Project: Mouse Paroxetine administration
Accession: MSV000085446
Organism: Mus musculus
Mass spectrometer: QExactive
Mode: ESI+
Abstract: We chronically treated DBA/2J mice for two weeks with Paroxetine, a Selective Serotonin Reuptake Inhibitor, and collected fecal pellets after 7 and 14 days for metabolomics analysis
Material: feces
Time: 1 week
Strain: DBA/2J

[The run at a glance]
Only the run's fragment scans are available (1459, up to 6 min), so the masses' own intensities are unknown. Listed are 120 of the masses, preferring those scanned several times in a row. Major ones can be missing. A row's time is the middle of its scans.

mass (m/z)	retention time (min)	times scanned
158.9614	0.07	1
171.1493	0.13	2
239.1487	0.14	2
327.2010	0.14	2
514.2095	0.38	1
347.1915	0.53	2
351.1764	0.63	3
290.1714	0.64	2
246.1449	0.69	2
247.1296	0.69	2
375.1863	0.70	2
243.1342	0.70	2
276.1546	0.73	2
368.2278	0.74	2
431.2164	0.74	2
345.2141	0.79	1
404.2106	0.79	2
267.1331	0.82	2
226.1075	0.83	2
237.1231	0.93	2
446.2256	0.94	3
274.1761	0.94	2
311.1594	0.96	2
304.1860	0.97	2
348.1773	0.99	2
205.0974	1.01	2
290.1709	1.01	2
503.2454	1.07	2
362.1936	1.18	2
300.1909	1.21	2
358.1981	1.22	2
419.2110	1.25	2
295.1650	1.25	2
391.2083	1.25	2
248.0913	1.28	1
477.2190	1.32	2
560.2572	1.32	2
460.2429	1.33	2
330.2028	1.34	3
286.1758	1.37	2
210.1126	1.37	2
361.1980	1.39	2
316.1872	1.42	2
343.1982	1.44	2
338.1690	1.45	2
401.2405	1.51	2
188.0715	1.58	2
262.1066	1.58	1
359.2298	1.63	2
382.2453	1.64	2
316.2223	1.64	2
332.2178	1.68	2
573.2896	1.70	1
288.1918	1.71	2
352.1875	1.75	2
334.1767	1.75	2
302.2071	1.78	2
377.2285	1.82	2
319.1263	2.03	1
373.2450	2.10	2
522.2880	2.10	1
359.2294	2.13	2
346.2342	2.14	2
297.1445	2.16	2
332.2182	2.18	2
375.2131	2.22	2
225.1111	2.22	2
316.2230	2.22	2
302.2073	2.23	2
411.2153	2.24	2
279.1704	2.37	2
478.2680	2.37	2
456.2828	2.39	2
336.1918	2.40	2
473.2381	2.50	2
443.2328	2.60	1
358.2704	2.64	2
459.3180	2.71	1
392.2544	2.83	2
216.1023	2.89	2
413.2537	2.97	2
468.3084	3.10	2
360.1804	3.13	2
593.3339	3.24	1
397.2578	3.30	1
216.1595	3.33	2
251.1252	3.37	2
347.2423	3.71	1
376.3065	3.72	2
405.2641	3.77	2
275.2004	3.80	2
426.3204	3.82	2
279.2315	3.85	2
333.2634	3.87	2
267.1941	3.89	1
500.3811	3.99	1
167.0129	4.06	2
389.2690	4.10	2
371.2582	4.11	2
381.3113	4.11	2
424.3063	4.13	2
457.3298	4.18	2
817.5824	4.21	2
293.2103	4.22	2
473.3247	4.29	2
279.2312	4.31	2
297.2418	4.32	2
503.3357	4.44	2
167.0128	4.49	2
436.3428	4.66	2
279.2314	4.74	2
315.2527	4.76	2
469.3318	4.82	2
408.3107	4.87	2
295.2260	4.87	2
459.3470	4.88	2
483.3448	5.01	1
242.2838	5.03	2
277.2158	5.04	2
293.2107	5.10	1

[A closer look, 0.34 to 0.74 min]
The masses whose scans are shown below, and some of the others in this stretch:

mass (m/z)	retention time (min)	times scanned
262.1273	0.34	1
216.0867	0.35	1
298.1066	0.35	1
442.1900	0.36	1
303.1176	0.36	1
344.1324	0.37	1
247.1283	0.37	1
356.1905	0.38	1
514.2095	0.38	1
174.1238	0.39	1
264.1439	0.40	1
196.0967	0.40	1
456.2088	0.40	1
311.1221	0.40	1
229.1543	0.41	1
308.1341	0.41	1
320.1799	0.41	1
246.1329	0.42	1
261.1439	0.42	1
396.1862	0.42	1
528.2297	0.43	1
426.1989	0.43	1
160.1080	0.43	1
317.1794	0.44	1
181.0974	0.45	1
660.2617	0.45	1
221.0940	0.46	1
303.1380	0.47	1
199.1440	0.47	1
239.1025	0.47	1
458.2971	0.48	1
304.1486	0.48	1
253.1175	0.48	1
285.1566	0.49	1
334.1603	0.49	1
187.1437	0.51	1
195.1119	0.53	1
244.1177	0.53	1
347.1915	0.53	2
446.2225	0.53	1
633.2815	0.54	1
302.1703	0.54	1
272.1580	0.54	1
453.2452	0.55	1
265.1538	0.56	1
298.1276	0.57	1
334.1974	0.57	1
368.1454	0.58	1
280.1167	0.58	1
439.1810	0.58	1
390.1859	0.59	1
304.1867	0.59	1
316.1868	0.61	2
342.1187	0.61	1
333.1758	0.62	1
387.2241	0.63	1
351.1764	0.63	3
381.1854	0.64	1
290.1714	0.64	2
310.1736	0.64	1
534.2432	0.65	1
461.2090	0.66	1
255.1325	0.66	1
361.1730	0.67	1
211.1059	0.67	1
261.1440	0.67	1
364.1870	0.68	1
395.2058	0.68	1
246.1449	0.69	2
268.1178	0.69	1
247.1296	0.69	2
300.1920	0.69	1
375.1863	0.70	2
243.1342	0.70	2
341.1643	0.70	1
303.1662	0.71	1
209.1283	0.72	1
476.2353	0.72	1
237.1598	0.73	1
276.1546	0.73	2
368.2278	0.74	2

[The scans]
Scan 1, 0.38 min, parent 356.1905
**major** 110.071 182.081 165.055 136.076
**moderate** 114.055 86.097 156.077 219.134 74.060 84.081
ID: Best ion formula, uncertain: C15H26N5O5+. A better scan would help confirm this.
Peak formulas, by exact mass: 219.134 C9H19N2O4+; 182.081 C9H12NO3+; 165.055 C9H9O3+; 156.077 C6H10N3O2+; 136.076 C8H10NO+; 114.055 C5H8NO2+; 110.071 C5H8N3+; 86.097 C5H12N+; 84.081 C5H10N+; 74.060 C3H8NO+

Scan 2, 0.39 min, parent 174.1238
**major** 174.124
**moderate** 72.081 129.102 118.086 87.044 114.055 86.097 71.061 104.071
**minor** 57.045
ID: Likely formula C7H15N3O2 ([M+H]+, ion C7H16N3O2+). Likely class: Carboxylic acids and derivatives.
Structure candidates for C7H15N3O2 [M+H]+, most likely first: CN=C(N)NC(C(=O)O)C(C)C (in silico) 0.05; CN=C(NC)NCCCC(=O)O (in silico) 0.04; NIO, CC(=N)NCCCC(N)C(=O)O 0.04; something else 0.87
Peak formulas, by exact mass: 174.124 precursor; 129.102 C6H13N2O+ loss of CH3NO; 118.086 C5H12NO2+ loss of C2H4N2; 114.055 C5H8NO2+ loss of C2H8N2; 104.071 C4H10NO2+ loss of C3H6N2; 87.044 C4H7O2+ loss of C3H9N3; 86.097 C5H12N+ loss of C2H4N2O2; 72.081 C4H10N+; 71.061 C3H7N2+; 57.045 C2H5N2+

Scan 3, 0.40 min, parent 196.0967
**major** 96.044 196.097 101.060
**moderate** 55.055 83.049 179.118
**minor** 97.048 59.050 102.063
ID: Ion formula C10H14NO3+; adduct and structure open.
Structure candidates for C10H13NO3 [M+H]+, most likely first: 5-(4-oxo-1-pyridinyl)pentanoic acid, O=C(O)CCCCn1ccc(=O)cc1 0.14; O=C([O-])CCCC[n+]1cccc(O)c1 (in silico) 0.03; something else 0.83
Peak formulas, by exact mass: 196.097 precursor; 101.060 C5H9O2+ loss of C5H5NO; 96.044 C5H6NO+; 83.049 C5H7O+; 59.050 C3H7O+; 55.055 C4H7+

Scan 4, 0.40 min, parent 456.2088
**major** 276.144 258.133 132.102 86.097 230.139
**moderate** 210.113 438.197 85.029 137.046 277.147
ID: Likely formula C18H33NO12 ([M+H]+, ion C18H34NO12+).
Structure candidates for C18H33NO12 [M+H]+, most likely first: CC(C)CC(NCC1(O)OC(CO)C(OC2OC(CO)C(O)C(O)C2O)C1O)C(=O)O 0.10; CC(C)CC(NCC1(O)OCC(O)C(OC2OC(CO)C(O)C(O)C2O)C1O)C(=O)O 0.08; something else 0.82
Peak formulas, by exact mass: 438.197 C18H32NO11+ loss of H2O; 276.144 C12H22NO6+; 258.133 C12H20NO5+; 230.139 C11H20NO4+; 210.113 C11H16NO3+; 132.102 C6H14NO2+; 86.097 C5H12N+; 85.029 C4H5O2+

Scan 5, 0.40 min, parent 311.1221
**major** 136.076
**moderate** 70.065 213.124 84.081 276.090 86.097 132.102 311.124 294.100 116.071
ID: Likely formula C14H18N2O6 ([M+H]+, ion C14H19N2O6+). Likely class: Carboxylic acids and derivatives.
Structure candidates for C14H18N2O6 [M+H]+, most likely first: tyrosylglutamic acid, NC(Cc1ccc(O)cc1)C(=O)NC(CCC(=O)O)C(=O)O 0.49; something else 0.51
Peak formulas, by exact mass: 311.124 precursor; 213.124 C10H17N2O3+ loss of C4H2O3; 136.076 C8H10NO+; 132.102 C6H14NO2+; 116.071 C5H10NO2+; 86.097 C5H12N+; 84.081 C5H10N+; 70.065 C4H8N+

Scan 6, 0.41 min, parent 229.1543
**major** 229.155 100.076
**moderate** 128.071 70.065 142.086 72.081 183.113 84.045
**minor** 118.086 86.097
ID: Ion formula C11H21N2O3+; adduct and structure open. Likely class: Carboxylic acids and derivatives.
Peak formulas, by exact mass: 229.155 precursor; 183.113 C9H15N2O2+ loss of C2H6O; 142.086 C7H12NO2+ loss of C4H9NO; 128.071 C6H10NO2+; 118.086 C5H12NO2+; 100.076 C5H10NO+; 86.097 C5H12N+; 84.045 C4H6NO+; 72.081 C4H10N+; 70.065 C4H8N+

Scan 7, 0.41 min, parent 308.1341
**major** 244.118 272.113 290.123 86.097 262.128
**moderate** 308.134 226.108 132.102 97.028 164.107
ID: Likely formula C12H21NO8 ([M+H]+, ion C12H22NO8+). Likely class: Carboxylic acids and derivatives.
Structure candidates for C12H21NO8 [M+H]+, most likely first: CC(C)CC(NC(=O)C1OC(O)C(O)C(O)C1O)C(=O)O (in silico) 0.14; CCC(C)C(NC(=O)C1OC(O)C(O)C(O)C1O)C(=O)O (in silico) 0.03; something else 0.83
Peak formulas, by exact mass: 308.134 precursor; 290.123 C12H20NO7+ loss of H2O; 272.113 C12H18NO6+ loss of 2 H2O; 262.128 C11H20NO6+ loss of CH2O2; 244.118 C11H18NO5+ loss of CH2O2 + H2O; 226.108 C11H16NO4+; 164.107 C10H14NO+; 132.102 C6H14NO2+; 97.028 C5H5O2+; 86.097 C5H12N+

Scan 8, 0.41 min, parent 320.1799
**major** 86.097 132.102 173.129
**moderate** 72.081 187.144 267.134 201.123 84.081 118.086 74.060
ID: Likely formula C13H25N3O6 ([M+H]+, ion C13H26N3O6+).
Peak formulas, by exact mass: 267.134 C13H19N2O4+ loss of 2 H2O + NH3; 201.123 C9H17N2O3+; 187.144 C9H19N2O2+; 173.129 C8H17N2O2+; 132.102 C6H14NO2+; 118.086 C5H12NO2+; 86.097 C5H12N+; 84.081 C5H10N+; 74.060 C3H8NO+; 72.081 C4H10N+

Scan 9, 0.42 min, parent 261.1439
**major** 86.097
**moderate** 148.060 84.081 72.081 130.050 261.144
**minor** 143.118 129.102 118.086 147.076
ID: Tentative: Leu-Glu (C11H20N2O5, [M+H]+), C(CC(=O)O)C(NC(=O)C(N)CC(C)C)C(=O)O, or a close isomer. Compound class: Carboxylic acids and derivatives.
Peak formulas, by exact mass: 261.144 precursor; 148.060 C5H10NO4+; 147.076 C5H11N2O3+; 143.118 C7H15N2O+; 130.050 C5H8NO3+; 129.102 C6H13N2O+; 118.086 C5H12NO2+; 86.097 C5H12N+; 84.081 C5H10N+; 72.081 C4H10N+

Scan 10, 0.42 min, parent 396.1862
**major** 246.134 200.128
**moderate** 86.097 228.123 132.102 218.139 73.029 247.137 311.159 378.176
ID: Ion formula C15H27N5NaO6+; adduct and structure open. Likely class: Polypeptides. Another ion of the same compound would help confirm this.
Peak formulas, by exact mass: 378.176 C15H25N5NaO5+ loss of H2O; 200.128 C10H18NO3+; 132.102 C6H14NO2+; 86.097 C5H12N+; 73.029 C3H5O2+

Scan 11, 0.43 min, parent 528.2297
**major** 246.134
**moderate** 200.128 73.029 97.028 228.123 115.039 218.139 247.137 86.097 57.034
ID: Ion formula C21H38NO14+; adduct and structure open.
Peak formulas, by exact mass: 246.134 C11H20NO5+; 228.123 C11H18NO4+; 218.139 C10H20NO4+; 200.128 C10H18NO3+; 115.039 C5H7O3+; 97.028 C5H5O2+; 86.097 C5H12N+; 73.029 C3H5O2+; 57.034 C3H5O+

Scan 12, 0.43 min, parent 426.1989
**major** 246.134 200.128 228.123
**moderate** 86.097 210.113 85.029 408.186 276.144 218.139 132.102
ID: Likely formula C17H31NO11 ([M+H]+, ion C17H32NO11+).
Peak formulas, by exact mass: 408.186 C17H30NO10+ loss of H2O; 276.144 C12H22NO6+; 246.134 C11H20NO5+; 228.123 C11H18NO4+; 218.139 C10H20NO4+; 210.113 C11H16NO3+; 200.128 C10H18NO3+; 132.102 C6H14NO2+; 86.097 C5H12N+; 85.029 C4H5O2+

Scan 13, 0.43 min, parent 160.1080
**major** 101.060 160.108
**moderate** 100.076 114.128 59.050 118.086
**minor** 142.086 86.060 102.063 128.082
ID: Likely formula C6H13N3O2 ([M+H]+, ion C6H14N3O2+). Likely class: Carboxylic acids and derivatives.
Structure candidates for C6H13N3O2 [M+H]+, most likely first: Guanidinobutyric acid methyl ester, COC(=O)CCCNC(=N)N 0.36; delta-guanidinovaleric acid, N=C(N)NCCCCC(=O)O 0.07; something else 0.57
Peak formulas, by exact mass: 160.108 precursor; 128.082 C5H10N3O+ loss of CH4O; 118.086 C5H12NO2+ loss of CH2N2; 101.060 C5H9O2+ loss of CH5N3; 100.076 C5H10NO+ loss of CH4N2O; 86.060 C4H8NO+ loss of C2H6N2O; 59.050 C3H7O+

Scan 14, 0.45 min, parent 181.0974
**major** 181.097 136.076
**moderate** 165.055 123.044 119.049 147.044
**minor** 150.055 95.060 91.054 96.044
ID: Ion formula C9H13N2O2+; adduct and structure open.
Peak formulas, by exact mass: 181.097 precursor; 150.055 C8H8NO2+ loss of CH5N; 136.076 C8H10NO+ loss of CH3NO; 123.044 C7H7O2+ loss of C2H6N2; 119.049 C8H7O+ loss of CH6N2O; 96.044 C5H6NO+ loss of C4H7NO; 95.060 C5H7N2+ loss of C4H6O2; 91.054 C7H7+ loss of C2H6N2O2

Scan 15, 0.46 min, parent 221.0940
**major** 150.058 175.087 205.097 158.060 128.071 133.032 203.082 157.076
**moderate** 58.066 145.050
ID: Likely formula C8H16N2O3S ([M+H]+, ion C8H17N2O3S+). Likely class: Carboxylic acids and derivatives. A better scan would help confirm this.
Structure candidates for C8H16N2O3S [M+H]+, most likely first: Alanyl-methionine, CSCCC(NC(=O)C(C)N)C(=O)O 0.15; something else 0.85
Peak formulas, by exact mass: 150.058 C5H12NO2S+ loss of C3H5NO; 133.032 C5H9O2S+ loss of C3H8N2O; 128.071 C6H10NO2+ loss of C2H7NOS; 58.066 C3H8N+

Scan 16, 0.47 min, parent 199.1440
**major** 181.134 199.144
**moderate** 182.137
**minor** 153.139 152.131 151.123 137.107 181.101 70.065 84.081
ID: Best ion formula, uncertain: C10H19N2O2+.
Peak formulas, by exact mass: 199.144 precursor; 181.134 C10H17N2O+ loss of H2O; 153.139 C9H17N2+ loss of CH2O2

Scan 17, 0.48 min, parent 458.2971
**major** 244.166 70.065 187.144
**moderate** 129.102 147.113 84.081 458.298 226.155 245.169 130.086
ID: Ion formula C21H40N5O6+; adduct and structure open. Likely class: Polypeptides.
Peak formulas, by exact mass: 458.298 precursor; 244.166 C11H22N3O3+; 226.155 C11H20N3O2+; 187.144 C9H19N2O2+; 147.113 C6H15N2O2+; 130.086 C6H12NO2+; 129.102 C6H13N2O+; 84.081 C5H10N+; 70.065 C4H8N+

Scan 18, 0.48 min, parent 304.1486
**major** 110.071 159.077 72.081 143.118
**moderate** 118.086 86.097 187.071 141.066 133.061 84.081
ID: Likely formula C12H21N3O6 ([M+H]+, ion C12H22N3O6+).
Peak formulas, by exact mass: 187.071 C7H11N2O4+; 159.077 C6H11N2O3+; 143.118 C7H15N2O+; 141.066 C6H9N2O2+; 133.061 C4H9N2O3+; 118.086 C5H12NO2+; 110.071 C5H8N3+; 86.097 C5H12N+; 84.081 C5H10N+; 72.081 C4H10N+

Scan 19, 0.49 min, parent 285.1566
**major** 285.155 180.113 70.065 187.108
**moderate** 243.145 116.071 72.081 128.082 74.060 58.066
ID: Likely formula C12H20N4O4 ([M+H]+, ion C12H21N4O4+). Likely class: Carboxylic acids and derivatives.
Structure candidates for C12H20N4O4 [M+H]+, most likely first: CC(=O)NC(CCCN=C1NC(=O)C(C)N1C)C(=O)O (in silico) 0.13; something else 0.87
Peak formulas, by exact mass: 285.155 precursor; 243.145 C10H19N4O3+ loss of C2H2O; 187.108 C8H15N2O3+ loss of C4H6N2O; 180.113 C9H14N3O+; 128.082 C5H10N3O+; 116.071 C5H10NO2+; 74.060 C3H8NO+; 72.081 C4H10N+; 70.065 C4H8N+; 58.066 C3H8N+

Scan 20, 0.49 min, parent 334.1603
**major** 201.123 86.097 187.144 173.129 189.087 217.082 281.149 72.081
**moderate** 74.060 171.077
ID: Likely formula C13H23N3O7 ([M+H]+, ion C13H24N3O7+).
Peak formulas, by exact mass: 217.082 C8H13N2O5+; 201.123 C9H17N2O3+; 189.087 C7H13N2O4+; 187.144 C9H19N2O2+; 173.129 C8H17N2O2+; 171.077 C7H11N2O3+; 86.097 C5H12N+; 74.060 C3H8NO+; 72.081 C4H10N+

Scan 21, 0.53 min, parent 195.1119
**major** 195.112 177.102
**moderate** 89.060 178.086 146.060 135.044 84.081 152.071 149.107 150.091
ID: Best ion formula, uncertain: C10H15N2O2+.
Peak formulas, by exact mass: 195.112 precursor; 178.086 C10H12NO2+ loss of NH3; 177.102 C10H13N2O+ loss of H2O; 152.071 C8H10NO2+ loss of C2H5N; 150.091 C9H12NO+ loss of CH3NO; 149.107 C9H13N2+ loss of CH2O2; 146.060 C9H8NO+; 135.044 C8H7O2+ loss of C2H8N2; 84.081 C5H10N+

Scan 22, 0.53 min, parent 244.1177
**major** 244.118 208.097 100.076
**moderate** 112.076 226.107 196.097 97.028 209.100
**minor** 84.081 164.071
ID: Ion formula C11H18NO5+; adduct and structure open. Likely class: Organooxygen compounds.
Structure candidates for C11H19NO6 [M+H-H2O]+, most likely first: O=C1CCCCN1CC1(O)OC(CO)C(O)C1O (in silico) 0.09; O=C1CCCCN1CC1(O)OCC(O)C(O)C1O (in silico) 0.04; something else 0.87
Peak formulas, by exact mass: 244.118 precursor; 226.107 C11H16NO4+ loss of H2O; 208.097 C11H14NO3+ loss of 2 H2O; 196.097 C10H14NO3+ loss of CH4O2; 164.071 C9H10NO2+; 112.076 C6H10NO+; 100.076 C5H10NO+; 97.028 C5H5O2+; 84.081 C5H10N+

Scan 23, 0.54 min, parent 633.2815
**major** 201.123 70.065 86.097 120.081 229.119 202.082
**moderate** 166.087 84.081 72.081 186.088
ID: Small ions: 120.081 C8H10N+, 86.097 C5H12N+, 84.081 C5H10N+, 72.081 C4H10N+, 70.065 C4H8N+. Formula: undetermined. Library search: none.

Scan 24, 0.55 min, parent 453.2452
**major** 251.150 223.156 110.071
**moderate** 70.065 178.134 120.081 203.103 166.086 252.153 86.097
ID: Likely formula C20H32N6O6 ([M+H]+, ion C20H33N6O6+). Likely class: Polypeptides.
Peak formulas, by exact mass: 223.156 C11H19N4O+; 203.103 C8H15N2O4+; 178.134 C10H16N3+; 166.086 C9H12NO2+; 120.081 C8H10N+; 110.071 C5H8N3+; 86.097 C5H12N+; 70.065 C4H8N+

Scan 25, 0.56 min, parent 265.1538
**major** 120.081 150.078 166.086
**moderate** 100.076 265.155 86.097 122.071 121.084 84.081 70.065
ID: Likely formula C14H20N2O3 ([M+H]+, ion C14H21N2O3+). Likely class: Carboxylic acids and derivatives.
Structure candidates for C14H20N2O3 [M+H]+, most likely first: 2-[(4-amino-2-methylbutanoyl)amino]-3-phenylpropanoic acid, CC(CCN)C(=O)NC(Cc1ccccc1)C(=O)O 0.06; 2-(5-aminopentanoylamino)-3-phenylpropanoic acid, NCCCCC(=O)NC(Cc1ccccc1)C(=O)O 0.05; something else 0.89
Peak formulas, by exact mass: 265.155 precursor; 166.086 C9H12NO2+ loss of C5H9NO; 120.081 C8H10N+; 100.076 C5H10NO+; 86.097 C5H12N+; 84.081 C5H10N+; 70.065 C4H8N+

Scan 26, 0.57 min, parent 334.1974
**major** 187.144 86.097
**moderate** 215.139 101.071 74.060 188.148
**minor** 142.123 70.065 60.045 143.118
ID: Likely formula C14H27N3O6 ([M+H]+, ion C14H28N3O6+). Likely class: Polypeptides.
Structure candidates for C14H27N3O6 [M+H]+, most likely first: Thr-Leu-Thr, CC(C)CC(NC(=O)C(N)C(C)O)C(=O)NC(C(=O)O)C(C)O 0.19; Thr-Ile-Thr, CCC(C)C(NC(=O)C(N)C(C)O)C(=O)NC(C(=O)O)C(C)O 0.11; something else 0.70
Peak formulas, by exact mass: 215.139 C10H19N2O3+; 187.144 C9H19N2O2+; 143.118 C7H15N2O+; 142.123 C8H16NO+; 101.071 C4H9N2O+; 86.097 C5H12N+; 74.060 C3H8NO+; 70.065 C4H8N+; 60.045 C2H6NO+

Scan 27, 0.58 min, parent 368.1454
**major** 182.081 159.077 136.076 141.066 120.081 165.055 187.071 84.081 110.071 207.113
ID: Likely formula C16H21N3O7 ([M+H]+, ion C16H22N3O7+).
Peak formulas, by exact mass: 207.113 C11H15N2O2+; 187.071 C7H11N2O4+; 182.081 C9H12NO3+; 165.055 C9H9O3+; 159.077 C6H11N2O3+; 141.066 C6H9N2O2+; 136.076 C8H10NO+; 120.081 C8H10N+; 110.071 C5H8N3+; 84.081 C5H10N+

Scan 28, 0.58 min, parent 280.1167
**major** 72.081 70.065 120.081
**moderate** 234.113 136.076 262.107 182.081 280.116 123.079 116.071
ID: Ion formula C14H18NO5+; adduct and structure open. Likely class: Carboxylic acids and derivatives.
Peak formulas, by exact mass: 280.116 precursor; 262.107 C14H16NO4+ loss of H2O; 234.113 C13H16NO3+ loss of CH2O2; 182.081 C9H12NO3+ loss of C5H6O2; 136.076 C8H10NO+; 120.081 C8H10N+; 116.071 C5H10NO2+; 72.081 C4H10N+; 70.065 C4H8N+

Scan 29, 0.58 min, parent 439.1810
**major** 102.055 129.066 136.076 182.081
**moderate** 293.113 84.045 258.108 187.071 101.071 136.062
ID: Likely formula C19H26N4O8 ([M+H]+, ion C19H27N4O8+).
Peak formulas, by exact mass: 293.113 C14H17N2O5+; 258.108 C10H16N3O5+; 187.071 C7H11N2O4+; 182.081 C9H12NO3+; 136.076 C8H10NO+; 129.066 C5H9N2O2+; 102.055 C4H8NO2+; 101.071 C4H9N2O+; 84.045 C4H6NO+

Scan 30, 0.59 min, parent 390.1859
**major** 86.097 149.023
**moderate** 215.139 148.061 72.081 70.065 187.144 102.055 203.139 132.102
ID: [M+H]+ of C16H27N3O8; a weak lead is Leu-Glu-Glu, CC(C)CC(N)C(=O)NC(CCC(=O)O)C(=O)NC(CCC(=O)O)C(=O)O or something close to it.
Structure candidates for C16H27N3O8 [M+H]+, most likely first: Leu-Glu-Glu, CC(C)CC(N)C(=O)NC(CCC(=O)O)C(=O)NC(CCC(=O)O)C(=O)O 0.10; Glu-Leu-Glu, CC(C)CC(NC(=O)C(N)CCC(=O)O)C(=O)NC(CCC(=O)O)C(=O)O 0.03; Ile-Glu-Glu, CCC(C)C(N)C(=O)NC(CCC(=O)O)C(=O)NC(CCC(=O)O)C(=O)O 0.03; something else 0.84
Peak formulas, by exact mass: 215.139 C10H19N2O3+; 203.139 C9H19N2O3+; 187.144 C9H19N2O2+; 149.023 C8H5O3+; 148.061 C5H10NO4+; 132.102 C6H14NO2+; 102.055 C4H8NO2+; 86.097 C5H12N+; 72.081 C4H10N+; 70.065 C4H8N+

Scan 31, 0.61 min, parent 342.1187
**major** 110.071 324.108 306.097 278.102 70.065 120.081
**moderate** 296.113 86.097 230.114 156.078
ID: Likely formula C15H19NO8 ([M+H]+, ion C15H20NO8+). Likely class: Carboxylic acids and derivatives.
Structure candidates for C15H19NO8 [M+H]+, most likely first: O=C(O)C(Cc1ccccc1)NC(=O)C1OC(O)C(O)C(O)C1O (in silico) 0.13; something else 0.87
Peak formulas, by exact mass: 324.108 C15H18NO7+ loss of H2O; 306.097 C15H16NO6+ loss of 2 H2O; 296.113 C14H18NO6+ loss of CH2O2; 278.102 C14H16NO5+ loss of CH2O2 + H2O; 120.081 C8H10N+; 86.097 C5H12N+; 70.065 C4H8N+

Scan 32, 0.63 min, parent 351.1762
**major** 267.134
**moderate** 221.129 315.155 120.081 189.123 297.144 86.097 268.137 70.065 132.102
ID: Likely formula C14H26N2O8 ([M+H]+, ion C14H27N2O8+). Likely class: Carboxylic acids and derivatives.
Structure candidates for C14H26N2O8 [M+H]+, most likely first: CC(C)CC(NC(=O)CNCC(=O)C(O)C(O)C(O)CO)C(=O)O (in silico) 0.10; CCC(C)C(NC(=O)CNCC(=O)C(O)C(O)C(O)CO)C(=O)O (in silico) 0.03; something else 0.87
Peak formulas, by exact mass: 315.155 C14H23N2O6+ loss of 2 H2O; 297.144 C14H21N2O5+ loss of 3 H2O; 267.134 C13H19N2O4+; 221.129 C12H17N2O2+; 189.123 C8H17N2O3+; 132.102 C6H14NO2+; 120.081 C8H10N+; 86.097 C5H12N+; 70.065 C4H8N+

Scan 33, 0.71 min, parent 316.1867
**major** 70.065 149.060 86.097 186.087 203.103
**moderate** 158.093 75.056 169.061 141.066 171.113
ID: Likely formula C14H25N3O5 ([M+H]+, ion C14H26N3O5+).
Peak formulas, by exact mass: 203.103 C8H15N2O4+; 186.087 C7H12N3O3+; 171.113 C8H15N2O2+; 169.061 C7H9N2O3+; 158.093 C6H12N3O2+; 149.060 C9H9O2+; 141.066 C6H9N2O2+; 86.097 C5H12N+; 75.056 C2H7N2O+; 70.065 C4H8N+

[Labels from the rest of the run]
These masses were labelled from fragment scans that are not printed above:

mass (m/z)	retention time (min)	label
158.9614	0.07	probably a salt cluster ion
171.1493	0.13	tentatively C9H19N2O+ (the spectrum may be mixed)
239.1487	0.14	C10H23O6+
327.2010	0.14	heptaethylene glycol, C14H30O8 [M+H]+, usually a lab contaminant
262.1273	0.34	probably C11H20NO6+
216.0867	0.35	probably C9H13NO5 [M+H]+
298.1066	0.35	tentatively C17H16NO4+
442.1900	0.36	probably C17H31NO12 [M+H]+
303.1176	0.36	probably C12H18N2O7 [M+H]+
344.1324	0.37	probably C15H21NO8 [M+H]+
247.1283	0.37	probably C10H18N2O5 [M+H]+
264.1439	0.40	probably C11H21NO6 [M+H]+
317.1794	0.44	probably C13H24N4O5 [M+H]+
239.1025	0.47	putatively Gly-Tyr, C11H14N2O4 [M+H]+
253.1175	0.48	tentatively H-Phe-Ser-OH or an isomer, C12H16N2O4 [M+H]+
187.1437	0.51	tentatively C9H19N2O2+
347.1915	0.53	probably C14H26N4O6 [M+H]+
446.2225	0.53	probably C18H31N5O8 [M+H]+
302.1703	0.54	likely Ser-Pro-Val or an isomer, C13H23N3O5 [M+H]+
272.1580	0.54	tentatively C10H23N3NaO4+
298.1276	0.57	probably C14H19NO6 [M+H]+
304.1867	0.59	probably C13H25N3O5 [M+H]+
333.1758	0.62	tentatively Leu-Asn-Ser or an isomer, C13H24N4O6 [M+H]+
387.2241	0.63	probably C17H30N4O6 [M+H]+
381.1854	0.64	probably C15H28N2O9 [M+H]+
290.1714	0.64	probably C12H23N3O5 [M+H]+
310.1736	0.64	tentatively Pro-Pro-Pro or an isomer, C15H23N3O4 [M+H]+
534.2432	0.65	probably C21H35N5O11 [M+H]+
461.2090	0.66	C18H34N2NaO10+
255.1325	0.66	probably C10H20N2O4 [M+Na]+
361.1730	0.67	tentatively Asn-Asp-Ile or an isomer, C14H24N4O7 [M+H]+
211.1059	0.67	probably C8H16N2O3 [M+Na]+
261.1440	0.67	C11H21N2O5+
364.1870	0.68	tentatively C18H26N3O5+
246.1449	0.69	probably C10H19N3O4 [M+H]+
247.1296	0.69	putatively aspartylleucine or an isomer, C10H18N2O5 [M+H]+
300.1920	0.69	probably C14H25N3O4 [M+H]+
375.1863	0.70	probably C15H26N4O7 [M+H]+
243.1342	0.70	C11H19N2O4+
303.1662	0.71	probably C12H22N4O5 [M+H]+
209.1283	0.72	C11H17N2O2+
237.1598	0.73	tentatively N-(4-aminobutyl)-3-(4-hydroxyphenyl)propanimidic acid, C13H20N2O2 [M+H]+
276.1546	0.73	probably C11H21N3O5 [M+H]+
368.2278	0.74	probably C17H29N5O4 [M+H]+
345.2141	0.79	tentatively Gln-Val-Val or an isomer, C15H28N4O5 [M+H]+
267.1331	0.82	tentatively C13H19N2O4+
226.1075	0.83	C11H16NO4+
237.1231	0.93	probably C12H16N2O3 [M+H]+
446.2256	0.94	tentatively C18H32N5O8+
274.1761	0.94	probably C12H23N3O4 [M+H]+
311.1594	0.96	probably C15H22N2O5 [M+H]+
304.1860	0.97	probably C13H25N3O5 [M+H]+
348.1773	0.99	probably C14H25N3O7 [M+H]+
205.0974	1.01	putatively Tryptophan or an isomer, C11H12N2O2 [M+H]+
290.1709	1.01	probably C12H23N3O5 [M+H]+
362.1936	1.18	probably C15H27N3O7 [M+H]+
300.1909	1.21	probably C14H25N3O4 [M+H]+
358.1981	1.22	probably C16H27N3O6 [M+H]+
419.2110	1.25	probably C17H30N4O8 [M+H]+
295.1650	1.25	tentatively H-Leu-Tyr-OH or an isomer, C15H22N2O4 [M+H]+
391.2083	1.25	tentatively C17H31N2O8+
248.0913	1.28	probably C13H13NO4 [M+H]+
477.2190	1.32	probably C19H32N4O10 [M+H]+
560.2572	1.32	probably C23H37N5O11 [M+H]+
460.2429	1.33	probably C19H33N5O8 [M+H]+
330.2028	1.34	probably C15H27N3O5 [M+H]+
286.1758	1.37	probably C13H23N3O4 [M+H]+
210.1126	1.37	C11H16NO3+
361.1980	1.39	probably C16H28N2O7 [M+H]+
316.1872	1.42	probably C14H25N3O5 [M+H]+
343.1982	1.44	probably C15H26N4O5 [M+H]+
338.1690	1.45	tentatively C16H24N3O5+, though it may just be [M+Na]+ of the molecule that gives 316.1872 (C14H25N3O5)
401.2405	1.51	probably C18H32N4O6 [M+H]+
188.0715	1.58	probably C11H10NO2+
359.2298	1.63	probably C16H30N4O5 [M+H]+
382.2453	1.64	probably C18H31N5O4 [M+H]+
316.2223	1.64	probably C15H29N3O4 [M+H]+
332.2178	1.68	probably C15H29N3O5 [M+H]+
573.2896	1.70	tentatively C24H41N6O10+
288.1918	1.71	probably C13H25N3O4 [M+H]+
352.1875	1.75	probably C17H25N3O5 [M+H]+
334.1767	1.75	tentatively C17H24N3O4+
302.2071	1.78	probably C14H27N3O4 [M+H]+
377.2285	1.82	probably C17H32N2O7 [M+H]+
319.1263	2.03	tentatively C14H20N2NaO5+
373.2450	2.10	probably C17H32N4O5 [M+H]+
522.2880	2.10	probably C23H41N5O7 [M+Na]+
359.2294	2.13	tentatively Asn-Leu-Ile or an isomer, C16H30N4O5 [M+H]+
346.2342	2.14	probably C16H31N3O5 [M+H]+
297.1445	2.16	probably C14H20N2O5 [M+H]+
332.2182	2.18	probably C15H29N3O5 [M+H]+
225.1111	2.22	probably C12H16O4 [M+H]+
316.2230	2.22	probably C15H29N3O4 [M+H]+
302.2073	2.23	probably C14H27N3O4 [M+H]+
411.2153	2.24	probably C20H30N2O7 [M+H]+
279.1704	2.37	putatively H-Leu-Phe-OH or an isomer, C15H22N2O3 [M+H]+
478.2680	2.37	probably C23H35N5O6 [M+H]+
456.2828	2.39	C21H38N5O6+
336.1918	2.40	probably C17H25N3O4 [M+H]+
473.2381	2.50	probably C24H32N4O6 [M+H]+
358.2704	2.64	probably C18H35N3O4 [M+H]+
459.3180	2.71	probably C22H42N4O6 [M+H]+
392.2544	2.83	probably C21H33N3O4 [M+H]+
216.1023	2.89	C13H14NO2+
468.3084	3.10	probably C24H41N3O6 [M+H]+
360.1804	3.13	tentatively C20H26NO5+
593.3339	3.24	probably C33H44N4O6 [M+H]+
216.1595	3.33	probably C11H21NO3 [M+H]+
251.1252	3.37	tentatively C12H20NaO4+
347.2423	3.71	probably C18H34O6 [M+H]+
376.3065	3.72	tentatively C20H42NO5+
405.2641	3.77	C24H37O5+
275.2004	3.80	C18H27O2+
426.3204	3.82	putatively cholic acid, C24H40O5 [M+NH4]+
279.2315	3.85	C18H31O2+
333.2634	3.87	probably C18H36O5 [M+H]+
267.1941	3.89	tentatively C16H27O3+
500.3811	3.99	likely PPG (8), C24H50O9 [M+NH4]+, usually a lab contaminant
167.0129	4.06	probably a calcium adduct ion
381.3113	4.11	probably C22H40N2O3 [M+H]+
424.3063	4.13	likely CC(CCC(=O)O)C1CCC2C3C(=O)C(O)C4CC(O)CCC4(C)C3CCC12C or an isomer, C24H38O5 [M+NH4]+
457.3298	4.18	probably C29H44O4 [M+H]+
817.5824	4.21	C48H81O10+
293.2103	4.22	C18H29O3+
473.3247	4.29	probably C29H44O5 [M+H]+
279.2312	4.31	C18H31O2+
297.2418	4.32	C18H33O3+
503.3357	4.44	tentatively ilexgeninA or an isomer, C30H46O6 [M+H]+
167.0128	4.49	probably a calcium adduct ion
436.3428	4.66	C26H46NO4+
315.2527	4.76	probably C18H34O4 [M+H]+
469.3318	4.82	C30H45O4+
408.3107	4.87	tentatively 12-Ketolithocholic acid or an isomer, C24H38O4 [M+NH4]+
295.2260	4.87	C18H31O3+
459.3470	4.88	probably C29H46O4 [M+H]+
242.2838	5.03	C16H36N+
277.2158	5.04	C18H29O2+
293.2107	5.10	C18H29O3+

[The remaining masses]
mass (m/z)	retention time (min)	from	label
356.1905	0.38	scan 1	tentatively C15H26N5O5+
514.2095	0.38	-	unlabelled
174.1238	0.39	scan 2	probably C7H15N3O2 [M+H]+
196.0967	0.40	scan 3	C10H14NO3+
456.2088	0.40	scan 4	probably C18H33NO12 [M+H]+
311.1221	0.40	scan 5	probably C14H18N2O6 [M+H]+
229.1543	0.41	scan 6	C11H21N2O3+
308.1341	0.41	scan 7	probably C12H21NO8 [M+H]+
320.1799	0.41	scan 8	probably C13H25N3O6 [M+H]+
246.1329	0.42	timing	probably [M+H-H2O]+ of the molecule that gives 264.1439 (C11H21NO6)
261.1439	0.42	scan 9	tentatively Leu-Glu or an isomer, C11H20N2O5 [M+H]+
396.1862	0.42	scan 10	probably C15H27N5NaO6+
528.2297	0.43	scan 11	C21H38NO14+
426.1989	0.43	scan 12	probably C17H31NO11 [M+H]+
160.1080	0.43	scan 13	probably C6H13N3O2 [M+H]+
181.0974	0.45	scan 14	C9H13N2O2+
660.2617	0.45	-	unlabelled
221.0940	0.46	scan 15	probably C8H16N2O3S [M+H]+
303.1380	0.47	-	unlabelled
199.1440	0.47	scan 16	tentatively C10H19N2O2+
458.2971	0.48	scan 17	C21H40N5O6+
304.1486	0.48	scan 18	probably C12H21N3O6 [M+H]+
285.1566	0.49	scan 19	probably C12H20N4O4 [M+H]+
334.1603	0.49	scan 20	probably C13H23N3O7 [M+H]+
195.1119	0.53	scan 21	tentatively C10H15N2O2+
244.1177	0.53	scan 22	C11H18NO5+
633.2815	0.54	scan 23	unlabelled
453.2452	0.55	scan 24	probably C20H32N6O6 [M+H]+
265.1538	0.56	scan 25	probably C14H20N2O3 [M+H]+
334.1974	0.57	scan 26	probably C14H27N3O6 [M+H]+
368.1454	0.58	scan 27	probably C16H21N3O7 [M+H]+
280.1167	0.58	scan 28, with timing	probably [M+H-H2O]+ of the molecule that gives 298.1276 (C14H19NO6)
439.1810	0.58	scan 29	probably C19H26N4O8 [M+H]+
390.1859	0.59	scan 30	tentatively Leu-Glu-Glu or an isomer, C16H27N3O8 [M+H]+
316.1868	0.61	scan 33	probably C14H25N3O5 [M+H]+
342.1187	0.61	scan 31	probably C15H19NO8 [M+H]+
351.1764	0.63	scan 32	probably C14H26N2O8 [M+H]+
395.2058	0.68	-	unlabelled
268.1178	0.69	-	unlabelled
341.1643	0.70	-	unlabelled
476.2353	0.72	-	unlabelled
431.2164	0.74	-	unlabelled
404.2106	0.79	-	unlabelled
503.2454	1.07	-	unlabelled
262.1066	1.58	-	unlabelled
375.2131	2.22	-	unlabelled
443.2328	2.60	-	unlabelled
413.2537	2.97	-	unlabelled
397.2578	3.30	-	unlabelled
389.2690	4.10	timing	probably [M+H-H2O]+ of the molecule that gives 424.3063 (C24H38O5)
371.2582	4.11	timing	probably [M+H-2H2O]+ of the molecule that gives 424.3063 (C24H38O5)
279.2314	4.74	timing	probably [M+H-2H2O]+ of the molecule that gives 315.2527 (C18H34O4)
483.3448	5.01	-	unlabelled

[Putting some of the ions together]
- At 0.40 min, 2 masses probably come from one molecule, C11H21NO6: 264.1439 [M+H]+ and 246.1329 [M+H-H2O]+.
- At 0.57 min, 2 masses probably come from one molecule, C14H19NO6: 298.1276 [M+H]+ and 280.1167 [M+H-H2O]+.
- At 4.13 min, 3 masses probably come from one molecule, likely CC(CCC(=O)O)C1CCC2C3C(=O)C(O)C4CC(O)CCC4(C)C3CCC12C or an isomer (C24H38O5): 424.3063 [M+NH4]+, 389.2690 [M+H-H2O]+ and 371.2582 [M+H-2H2O]+.
- At 4.76 min, 2 masses probably come from one molecule, C18H34O4: 315.2527 [M+H]+ and 279.2314 [M+H-2H2O]+.